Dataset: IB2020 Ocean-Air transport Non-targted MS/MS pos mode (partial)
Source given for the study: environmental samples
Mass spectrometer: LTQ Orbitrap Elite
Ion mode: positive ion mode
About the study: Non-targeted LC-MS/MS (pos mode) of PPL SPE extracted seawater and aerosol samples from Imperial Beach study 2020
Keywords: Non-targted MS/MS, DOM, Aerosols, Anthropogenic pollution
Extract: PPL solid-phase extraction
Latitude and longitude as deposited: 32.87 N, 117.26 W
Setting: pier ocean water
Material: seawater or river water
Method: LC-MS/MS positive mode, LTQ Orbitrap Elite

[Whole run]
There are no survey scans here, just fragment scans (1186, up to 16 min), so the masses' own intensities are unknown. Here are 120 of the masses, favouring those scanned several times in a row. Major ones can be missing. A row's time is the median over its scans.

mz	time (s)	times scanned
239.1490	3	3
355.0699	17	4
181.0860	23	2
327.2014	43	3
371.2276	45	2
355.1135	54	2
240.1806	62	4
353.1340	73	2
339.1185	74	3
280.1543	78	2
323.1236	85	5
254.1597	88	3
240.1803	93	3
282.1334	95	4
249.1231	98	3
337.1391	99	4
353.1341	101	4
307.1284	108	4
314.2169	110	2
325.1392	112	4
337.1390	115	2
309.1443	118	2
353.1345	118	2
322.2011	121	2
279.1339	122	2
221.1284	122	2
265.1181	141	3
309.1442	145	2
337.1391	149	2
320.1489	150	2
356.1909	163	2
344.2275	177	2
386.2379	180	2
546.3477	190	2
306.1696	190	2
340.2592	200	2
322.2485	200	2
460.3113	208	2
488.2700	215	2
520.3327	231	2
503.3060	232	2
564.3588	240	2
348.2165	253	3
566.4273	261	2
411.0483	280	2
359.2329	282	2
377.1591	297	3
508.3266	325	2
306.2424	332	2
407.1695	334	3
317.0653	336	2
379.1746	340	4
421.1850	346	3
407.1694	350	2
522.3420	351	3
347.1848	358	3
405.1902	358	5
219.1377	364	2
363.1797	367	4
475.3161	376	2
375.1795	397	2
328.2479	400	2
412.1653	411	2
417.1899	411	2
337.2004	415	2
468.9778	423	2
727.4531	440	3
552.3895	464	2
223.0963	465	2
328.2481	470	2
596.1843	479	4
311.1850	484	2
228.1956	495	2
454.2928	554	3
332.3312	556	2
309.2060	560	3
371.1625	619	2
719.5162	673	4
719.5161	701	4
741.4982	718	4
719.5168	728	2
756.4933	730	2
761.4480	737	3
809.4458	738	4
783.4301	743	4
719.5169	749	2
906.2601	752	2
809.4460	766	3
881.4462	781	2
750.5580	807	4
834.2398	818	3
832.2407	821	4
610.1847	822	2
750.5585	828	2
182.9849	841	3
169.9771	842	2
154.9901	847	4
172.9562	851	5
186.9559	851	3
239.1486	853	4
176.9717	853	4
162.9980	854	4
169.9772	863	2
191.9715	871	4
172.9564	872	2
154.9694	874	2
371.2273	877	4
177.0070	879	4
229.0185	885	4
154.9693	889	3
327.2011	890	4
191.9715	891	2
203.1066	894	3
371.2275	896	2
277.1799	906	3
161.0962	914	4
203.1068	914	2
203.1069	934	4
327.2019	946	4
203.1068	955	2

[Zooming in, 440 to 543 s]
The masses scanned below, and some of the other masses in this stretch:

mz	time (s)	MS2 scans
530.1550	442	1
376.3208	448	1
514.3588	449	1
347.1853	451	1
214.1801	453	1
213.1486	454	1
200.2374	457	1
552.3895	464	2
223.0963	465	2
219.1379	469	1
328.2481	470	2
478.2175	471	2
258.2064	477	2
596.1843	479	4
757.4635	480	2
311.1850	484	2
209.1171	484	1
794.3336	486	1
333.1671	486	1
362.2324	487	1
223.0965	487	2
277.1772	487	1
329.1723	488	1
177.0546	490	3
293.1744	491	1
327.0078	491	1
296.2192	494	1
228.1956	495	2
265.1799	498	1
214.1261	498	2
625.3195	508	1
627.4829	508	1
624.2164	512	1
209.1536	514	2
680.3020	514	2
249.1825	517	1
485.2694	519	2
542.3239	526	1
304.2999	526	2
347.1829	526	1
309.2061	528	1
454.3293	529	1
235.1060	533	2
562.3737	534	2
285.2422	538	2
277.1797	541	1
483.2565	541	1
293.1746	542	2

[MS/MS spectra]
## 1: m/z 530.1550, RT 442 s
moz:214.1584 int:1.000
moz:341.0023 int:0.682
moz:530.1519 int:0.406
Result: Formula C27H18F3N7O2 ([M+H]+), rings plus double bonds: 21. No structure assigned.

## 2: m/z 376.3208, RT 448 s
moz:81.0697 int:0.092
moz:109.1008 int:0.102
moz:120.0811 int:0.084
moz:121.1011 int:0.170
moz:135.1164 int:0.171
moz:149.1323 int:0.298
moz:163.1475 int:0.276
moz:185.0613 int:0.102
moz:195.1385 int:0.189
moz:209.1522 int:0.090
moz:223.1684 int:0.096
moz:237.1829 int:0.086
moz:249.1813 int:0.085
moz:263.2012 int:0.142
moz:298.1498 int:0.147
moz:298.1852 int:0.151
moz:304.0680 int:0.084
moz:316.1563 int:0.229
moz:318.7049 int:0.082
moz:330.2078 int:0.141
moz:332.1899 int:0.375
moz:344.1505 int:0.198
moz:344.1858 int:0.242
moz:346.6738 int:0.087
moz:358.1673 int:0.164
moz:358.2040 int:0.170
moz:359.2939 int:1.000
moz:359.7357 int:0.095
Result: Composition C24H42NO2+; not identified further.

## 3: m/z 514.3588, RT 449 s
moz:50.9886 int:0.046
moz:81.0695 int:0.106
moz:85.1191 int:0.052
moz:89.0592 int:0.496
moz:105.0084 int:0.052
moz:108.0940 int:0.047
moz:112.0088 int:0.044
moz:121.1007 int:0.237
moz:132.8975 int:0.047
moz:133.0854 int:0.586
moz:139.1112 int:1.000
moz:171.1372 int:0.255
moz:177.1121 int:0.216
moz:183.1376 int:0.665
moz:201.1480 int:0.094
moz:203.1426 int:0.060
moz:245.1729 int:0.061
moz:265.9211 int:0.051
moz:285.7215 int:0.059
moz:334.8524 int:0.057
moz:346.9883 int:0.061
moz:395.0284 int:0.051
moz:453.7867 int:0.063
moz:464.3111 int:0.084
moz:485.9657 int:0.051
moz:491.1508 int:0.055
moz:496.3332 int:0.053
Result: Tentative composition C24H52NO10+.
Peak assignments:
- 81.0695 = C6H9+
- 89.0592 = C4H9O2+
- 121.1007 = C9H13+
- 133.0854 = C6H13O3+
- 139.1112 = C9H15O+
- 171.1372 = C10H19O2+
- 177.1121 = C8H17O4+
- 183.1376 = C11H19O2+
- 201.1480 = C11H21O3+
- 203.1426 = C14H19O+
- 245.1729 = C13H25O4+

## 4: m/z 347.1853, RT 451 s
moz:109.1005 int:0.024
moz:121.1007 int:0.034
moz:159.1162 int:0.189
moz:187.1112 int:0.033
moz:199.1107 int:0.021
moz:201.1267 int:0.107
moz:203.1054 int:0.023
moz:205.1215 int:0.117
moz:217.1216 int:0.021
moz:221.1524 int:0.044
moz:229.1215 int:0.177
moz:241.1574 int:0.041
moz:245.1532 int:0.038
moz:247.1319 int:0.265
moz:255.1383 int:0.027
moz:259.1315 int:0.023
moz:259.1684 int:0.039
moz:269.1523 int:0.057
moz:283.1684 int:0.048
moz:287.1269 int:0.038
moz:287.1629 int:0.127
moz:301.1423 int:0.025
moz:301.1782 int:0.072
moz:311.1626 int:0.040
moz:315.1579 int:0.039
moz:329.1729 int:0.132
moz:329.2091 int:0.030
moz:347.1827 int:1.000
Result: Composition C20H27O5+; not identified further.
Peak assignments:
- 109.1005 = C8H13+
- 121.1007 = C9H13+
- 159.1162 = C12H15+
- 187.1112 = C13H15O+
- 199.1107 = C14H15O+
- 201.1267 = C14H17O+
- 203.1054 = C13H15O2+
- 205.1215 = C13H17O2+
- 217.1216 = C14H17O2+
- 221.1524 = C14H21O2+
- 229.1215 = C15H17O2+
- 241.1574 = C17H21O+
- 245.1532 = C16H21O2+
- 247.1319 = C15H19O3+
- 259.1315 = C16H19O3+ (loss of C4H8O2)
- 259.1684 = C17H23O2+ (loss of C3H4O3)
- 269.1523 = C18H21O2+ (loss of C2H6O3)
- 283.1684 = C19H23O2+ (loss of CH2O2 + H2O)
- 287.1269 = C17H19O4+ (loss of C3H8O)
- 287.1629 = C18H23O3+ (loss of C2H4O2)
- 301.1423 = C18H21O4+ (loss of C2H6O)
- 301.1782 = C19H25O3+ (loss of CH2O2)
- 311.1626 = C20H23O3+ (loss of 2 H2O)
- 315.1579 = C19H23O4+ (loss of CH4O)
- 329.1729 = C20H25O4+ (loss of H2O)
- 347.1827 = C20H27O5+ (precursor)

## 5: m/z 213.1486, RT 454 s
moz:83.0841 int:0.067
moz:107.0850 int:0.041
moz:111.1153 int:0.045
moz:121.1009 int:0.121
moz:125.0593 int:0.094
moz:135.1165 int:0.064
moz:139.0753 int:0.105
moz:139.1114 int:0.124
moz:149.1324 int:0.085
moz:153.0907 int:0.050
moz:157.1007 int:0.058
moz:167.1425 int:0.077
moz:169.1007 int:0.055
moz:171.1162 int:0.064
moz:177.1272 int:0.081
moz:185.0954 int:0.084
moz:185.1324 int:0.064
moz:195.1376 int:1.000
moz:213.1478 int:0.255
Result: C12H21O3+; most likely C12H20O3 as [M+H]+. No structure assigned. A better scan would help confirm this.
Peak assignments:
- 107.0850 = C8H11+
- 121.1009 = C9H13+ (loss of C3H8O3)
- 125.0593 = C7H9O2+ (loss of C5H12O)
- 135.1165 = C10H15+ (loss of C2H6O3)
- 139.0753 = C8H11O2+ (loss of C4H10O)
- 139.1114 = C9H15O+ (loss of C3H6O2)
- 149.1324 = C11H17+ (loss of CH2O2 + H2O)
- 153.0907 = C9H13O2+ (loss of C3H8O)
- 167.1425 = C11H19O+ (loss of CH2O2)
- 177.1272 = C12H17O+ (loss of 2 H2O)
- 195.1376 = C12H19O2+ (loss of H2O)
- 213.1478 = C12H21O3+ (precursor)

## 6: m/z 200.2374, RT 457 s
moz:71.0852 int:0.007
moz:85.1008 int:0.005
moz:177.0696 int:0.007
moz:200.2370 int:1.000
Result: Composition C13H30N+; not identified further.
Peak assignments:
- 71.0852 = C5H11+
- 85.1008 = C6H13+
- 200.2370 = C13H30N+ (precursor)

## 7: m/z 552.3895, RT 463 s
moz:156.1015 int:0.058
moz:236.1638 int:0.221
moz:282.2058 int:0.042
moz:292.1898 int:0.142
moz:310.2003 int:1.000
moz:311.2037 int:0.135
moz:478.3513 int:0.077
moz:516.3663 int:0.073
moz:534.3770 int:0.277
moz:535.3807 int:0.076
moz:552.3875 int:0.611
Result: Tentative composition C31H54NO7+.
Peak assignments:
- 156.1015 = C8H14NO2+
- 236.1638 = C14H22NO2+
- 282.2058 = C16H28NO3+
- 292.1898 = C17H26NO3+
- 310.2003 = C17H28NO4+
- 478.3513 = C28H48NO5+ (loss of C3H6O2)
- 516.3663 = C31H50NO5+ (loss of 2 H2O)
- 534.3770 = C31H52NO6+ (loss of H2O)
- 552.3875 = C31H54NO7+ (precursor)

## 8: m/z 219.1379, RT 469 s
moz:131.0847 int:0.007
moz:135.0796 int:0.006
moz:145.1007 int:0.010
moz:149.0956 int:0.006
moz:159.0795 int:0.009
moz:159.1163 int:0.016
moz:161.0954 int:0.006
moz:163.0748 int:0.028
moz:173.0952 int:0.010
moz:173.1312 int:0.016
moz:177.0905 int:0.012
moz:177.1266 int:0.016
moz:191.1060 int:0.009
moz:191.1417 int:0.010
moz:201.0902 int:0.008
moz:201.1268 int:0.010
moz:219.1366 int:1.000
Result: Composition C14H19O2+; not identified further.
Peak assignments:
- 131.0847 = C10H11+ (loss of C4H8O2)
- 135.0796 = C9H11O+ (loss of C5H8O)
- 145.1007 = C11H13+ (loss of C3H6O2)
- 149.0956 = C10H13O+ (loss of C4H6O)
- 159.0795 = C11H11O+ (loss of C3H8O)
- 159.1163 = C12H15+ (loss of C2H4O2)
- 161.0954 = C11H13O+ (loss of C3H6O)
- 163.0748 = C10H11O2+ (loss of C4H8)
- 173.0952 = C12H13O+ (loss of C2H6O)
- 173.1312 = C13H17+ (loss of CH2O2)
- 177.0905 = C11H13O2+ (loss of C3H6)
- 177.1266 = C12H17O+ (loss of C2H2O)
- 191.1060 = C12H15O2+ (loss of C2H4)
- 191.1417 = C13H19O+ (loss of CO)
- 201.1268 = C14H17O+ (loss of H2O)
- 219.1366 = C14H19O2+ (precursor)

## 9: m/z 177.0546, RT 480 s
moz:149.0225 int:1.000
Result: Composition C10H9O3+; not identified further.
Peak assignments:
- 149.0225 = C8H5O3+ (loss of C2H4)

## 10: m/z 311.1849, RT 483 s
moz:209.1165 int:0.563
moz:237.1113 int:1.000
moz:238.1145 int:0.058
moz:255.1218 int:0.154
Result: Tentative composition C17H27O5+.
Peak assignments:
- 209.1165 = C12H17O3+
- 237.1113 = C13H17O4+ (loss of C4H10O)
- 255.1218 = C13H19O5+ (loss of C4H8)

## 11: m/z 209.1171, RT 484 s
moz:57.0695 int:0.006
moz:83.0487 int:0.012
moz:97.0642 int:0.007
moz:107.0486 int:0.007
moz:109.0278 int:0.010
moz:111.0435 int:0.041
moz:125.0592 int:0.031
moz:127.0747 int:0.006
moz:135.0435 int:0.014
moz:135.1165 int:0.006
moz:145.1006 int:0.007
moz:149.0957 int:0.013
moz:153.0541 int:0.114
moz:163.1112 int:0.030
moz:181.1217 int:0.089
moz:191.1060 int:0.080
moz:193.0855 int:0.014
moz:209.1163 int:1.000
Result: Composition C12H17O3+; not identified further.
Peak assignments:
- 57.0695 = C4H9+
- 83.0487 = C5H7O+
- 97.0642 = C6H9O+
- 107.0486 = C7H7O+
- 109.0278 = C6H5O2+
- 111.0435 = C6H7O2+ (loss of C6H10O)
- 125.0592 = C7H9O2+ (loss of C5H8O)
- 127.0747 = C7H11O2+ (loss of C5H6O)
- 135.0435 = C8H7O2+ (loss of C4H10O)
- 135.1165 = C10H15+ (loss of C2H2O3)
- 145.1006 = C11H13+ (loss of CH2O2 + H2O)
- 149.0957 = C10H13O+ (loss of C2H4O2)
- 153.0541 = C8H9O3+ (loss of C4H8)
- 163.1112 = C11H15O+ (loss of CH2O2)
- 181.1217 = C11H17O2+ (loss of CO)
- 191.1060 = C12H15O2+ (loss of H2O)
- 193.0855 = C11H13O3+ (loss of CH4)
- 209.1163 = C12H17O3+ (precursor)

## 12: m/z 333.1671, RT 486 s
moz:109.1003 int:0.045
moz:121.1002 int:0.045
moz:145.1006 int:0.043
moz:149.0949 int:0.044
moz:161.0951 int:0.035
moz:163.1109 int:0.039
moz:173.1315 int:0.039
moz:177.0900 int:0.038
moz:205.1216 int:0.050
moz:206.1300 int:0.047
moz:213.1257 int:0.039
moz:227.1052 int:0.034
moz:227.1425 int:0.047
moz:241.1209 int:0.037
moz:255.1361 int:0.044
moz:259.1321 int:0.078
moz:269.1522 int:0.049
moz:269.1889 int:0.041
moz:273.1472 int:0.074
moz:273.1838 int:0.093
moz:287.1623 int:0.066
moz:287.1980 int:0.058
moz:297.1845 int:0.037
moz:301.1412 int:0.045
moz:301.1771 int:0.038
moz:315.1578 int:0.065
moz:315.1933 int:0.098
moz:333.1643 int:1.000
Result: C17H26NaO5+; most likely C17H26O5 as [M+Na]+. No structure assigned. This ion alone may not settle the call.
Peak assignments:
- 109.1003 = C8H13+
- 121.1002 = C9H13+
- 145.1006 = C11H13+
- 149.0949 = C10H13O+
- 161.0951 = C11H13O+
- 163.1109 = C11H15O+
- 173.1315 = C13H17+
- 177.0900 = C11H13O2+
- 205.1216 = C13H17O2+
- 206.1300 = C13H18O2+•
- 213.1257 = C15H17O+
- 227.1052 = C15H15O2+
- 227.1425 = C16H19O+
- 241.1209 = C16H17O2+
- 255.1361 = C17H19O2+
- 259.1321 = C16H19O3+
- 273.1472 = C17H21O3+
- 333.1643 = C17H26NaO5+ (precursor)

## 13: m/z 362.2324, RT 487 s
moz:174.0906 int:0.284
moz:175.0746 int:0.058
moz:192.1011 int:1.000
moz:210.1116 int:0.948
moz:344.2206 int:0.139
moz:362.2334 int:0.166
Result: C21H32NO4+; most likely C21H31NO4 as [M+H]+. No structure assigned.
Peak assignments:
- 174.0906 = C11H12NO+
- 175.0746 = C11H11O2+
- 192.1011 = C11H14NO2+
- 210.1116 = C11H16NO3+
- 344.2206 = C21H30NO3+ (loss of H2O)
- 362.2334 = C21H32NO4+ (precursor)

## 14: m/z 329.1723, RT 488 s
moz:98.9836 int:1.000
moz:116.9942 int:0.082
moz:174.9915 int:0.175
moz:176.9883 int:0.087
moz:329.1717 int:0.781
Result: Composition C18H26NaO4+; not identified further. This ion alone may not settle the call.

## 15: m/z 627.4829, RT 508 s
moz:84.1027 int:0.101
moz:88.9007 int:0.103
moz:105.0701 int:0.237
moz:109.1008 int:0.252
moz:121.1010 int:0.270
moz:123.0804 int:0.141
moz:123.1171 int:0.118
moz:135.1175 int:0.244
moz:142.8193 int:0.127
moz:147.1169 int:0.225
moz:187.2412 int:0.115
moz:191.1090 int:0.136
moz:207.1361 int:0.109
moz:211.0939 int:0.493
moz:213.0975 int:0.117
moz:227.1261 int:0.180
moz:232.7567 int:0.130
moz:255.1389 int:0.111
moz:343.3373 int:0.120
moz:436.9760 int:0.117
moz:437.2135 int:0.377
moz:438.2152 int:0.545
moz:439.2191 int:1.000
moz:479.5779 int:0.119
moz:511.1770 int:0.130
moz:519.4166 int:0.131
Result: Tentative composition C36H67O8+. A better scan would help confirm this.

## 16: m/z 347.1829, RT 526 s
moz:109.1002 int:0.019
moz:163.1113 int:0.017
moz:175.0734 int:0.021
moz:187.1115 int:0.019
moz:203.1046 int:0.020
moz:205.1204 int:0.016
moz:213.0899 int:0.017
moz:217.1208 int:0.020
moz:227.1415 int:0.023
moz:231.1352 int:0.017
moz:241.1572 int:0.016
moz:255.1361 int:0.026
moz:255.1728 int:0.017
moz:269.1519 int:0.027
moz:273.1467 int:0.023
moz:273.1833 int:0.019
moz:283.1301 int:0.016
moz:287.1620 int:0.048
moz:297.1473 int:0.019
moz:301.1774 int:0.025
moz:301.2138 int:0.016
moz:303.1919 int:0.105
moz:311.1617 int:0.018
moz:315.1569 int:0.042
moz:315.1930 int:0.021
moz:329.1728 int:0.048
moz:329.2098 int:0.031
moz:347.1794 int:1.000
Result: Tentative composition C18H28NaO5+. A better scan would help confirm this.
Peak assignments:
- 109.1002 = C8H13+
- 163.1113 = C11H15O+
- 187.1115 = C13H15O+
- 217.1208 = C14H17O2+
- 227.1415 = C16H19O+
- 231.1352 = C13H20NaO2+
- 241.1572 = C17H21O+
- 255.1361 = C17H19O2+
- 255.1728 = C18H23O+
- 269.1519 = C18H21O2+
- 273.1467 = C17H21O3+
- 273.1833 = C18H25O2+
- 287.1620 = C18H23O3+
- 303.1919 = C17H28NaO3+ (loss of CO2)
- 347.1794 = C18H28NaO5+ (precursor)

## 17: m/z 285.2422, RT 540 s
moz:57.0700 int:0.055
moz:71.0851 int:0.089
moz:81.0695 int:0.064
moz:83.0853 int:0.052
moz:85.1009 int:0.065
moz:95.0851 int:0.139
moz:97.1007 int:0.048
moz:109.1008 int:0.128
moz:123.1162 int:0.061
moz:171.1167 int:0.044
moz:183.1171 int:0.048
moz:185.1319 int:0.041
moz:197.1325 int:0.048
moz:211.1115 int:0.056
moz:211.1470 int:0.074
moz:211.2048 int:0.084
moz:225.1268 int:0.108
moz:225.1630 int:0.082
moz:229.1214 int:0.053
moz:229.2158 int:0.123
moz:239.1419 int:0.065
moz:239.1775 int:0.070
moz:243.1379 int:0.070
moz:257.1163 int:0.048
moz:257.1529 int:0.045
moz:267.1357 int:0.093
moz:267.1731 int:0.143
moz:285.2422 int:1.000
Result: Composition C17H33O3+; not identified further.

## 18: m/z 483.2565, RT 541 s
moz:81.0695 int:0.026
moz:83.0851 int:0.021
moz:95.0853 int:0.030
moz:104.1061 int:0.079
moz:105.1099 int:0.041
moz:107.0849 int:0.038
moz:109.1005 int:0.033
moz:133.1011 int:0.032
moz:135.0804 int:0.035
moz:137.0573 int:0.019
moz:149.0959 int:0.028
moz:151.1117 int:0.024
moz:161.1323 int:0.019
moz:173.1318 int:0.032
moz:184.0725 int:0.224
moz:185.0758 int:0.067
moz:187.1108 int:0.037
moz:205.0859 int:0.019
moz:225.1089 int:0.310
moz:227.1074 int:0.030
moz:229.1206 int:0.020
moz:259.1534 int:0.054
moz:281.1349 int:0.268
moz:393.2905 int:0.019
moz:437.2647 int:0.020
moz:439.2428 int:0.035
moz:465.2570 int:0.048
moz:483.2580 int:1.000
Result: By mass alone: 173.1318 C13H17+, 133.1011 C10H13+, 109.1005 C8H13+, 107.0849 C8H11+, 104.1061 C5H14NO+, 95.0853 C7H11+, 83.0851 C6H11+, 81.0695 C6H9+. Possible markers: 104.1061 (choline). Formula: undetermined. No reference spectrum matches.

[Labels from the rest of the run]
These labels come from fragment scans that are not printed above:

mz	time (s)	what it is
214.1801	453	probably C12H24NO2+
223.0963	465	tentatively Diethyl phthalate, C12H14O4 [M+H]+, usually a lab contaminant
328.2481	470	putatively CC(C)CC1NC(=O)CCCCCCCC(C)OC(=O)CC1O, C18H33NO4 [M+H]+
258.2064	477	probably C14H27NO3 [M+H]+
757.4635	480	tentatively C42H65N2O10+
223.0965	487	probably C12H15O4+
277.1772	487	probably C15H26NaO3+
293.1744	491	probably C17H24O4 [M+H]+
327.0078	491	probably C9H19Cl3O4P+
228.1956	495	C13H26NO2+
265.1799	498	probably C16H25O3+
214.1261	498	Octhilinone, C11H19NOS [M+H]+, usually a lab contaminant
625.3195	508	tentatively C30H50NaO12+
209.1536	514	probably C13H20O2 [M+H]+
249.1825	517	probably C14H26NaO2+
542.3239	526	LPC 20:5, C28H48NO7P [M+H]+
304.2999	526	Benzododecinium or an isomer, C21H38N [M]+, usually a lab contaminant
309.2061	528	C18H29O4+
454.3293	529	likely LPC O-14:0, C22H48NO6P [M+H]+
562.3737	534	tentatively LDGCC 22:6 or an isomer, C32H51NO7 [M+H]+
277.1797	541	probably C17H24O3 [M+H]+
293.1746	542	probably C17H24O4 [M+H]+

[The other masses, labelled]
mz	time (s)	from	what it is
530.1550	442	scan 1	probably C27H18F3N7O2 [M+H]+
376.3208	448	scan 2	probably C24H42NO2+
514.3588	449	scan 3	tentatively C24H52NO10+
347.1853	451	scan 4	C20H27O5+
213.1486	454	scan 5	probably C12H20O3 [M+H]+
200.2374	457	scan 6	C13H30N+
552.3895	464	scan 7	tentatively C31H54NO7+
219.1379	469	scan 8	C14H19O2+
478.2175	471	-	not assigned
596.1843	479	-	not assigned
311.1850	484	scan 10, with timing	probably [M+H]+ of the molecule that gives 333.1671 (C17H26O5)
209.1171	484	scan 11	C12H17O3+
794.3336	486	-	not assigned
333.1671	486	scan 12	probably C17H26O5 [M+Na]+
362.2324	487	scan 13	probably C21H31NO4 [M+H]+
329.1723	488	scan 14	probably C18H26NaO4+
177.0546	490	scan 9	C10H9O3+
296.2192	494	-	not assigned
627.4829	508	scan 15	tentatively C36H67O8+
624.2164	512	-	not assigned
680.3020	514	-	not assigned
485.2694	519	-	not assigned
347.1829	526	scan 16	tentatively C18H28NaO5+
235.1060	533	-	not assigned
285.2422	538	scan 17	probably C17H33O3+
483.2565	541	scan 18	not assigned

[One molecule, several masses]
- At 486 s, 2 masses probably come from one molecule, C17H26O5: 333.1671 [M+Na]+ and 311.1850 [M+H]+.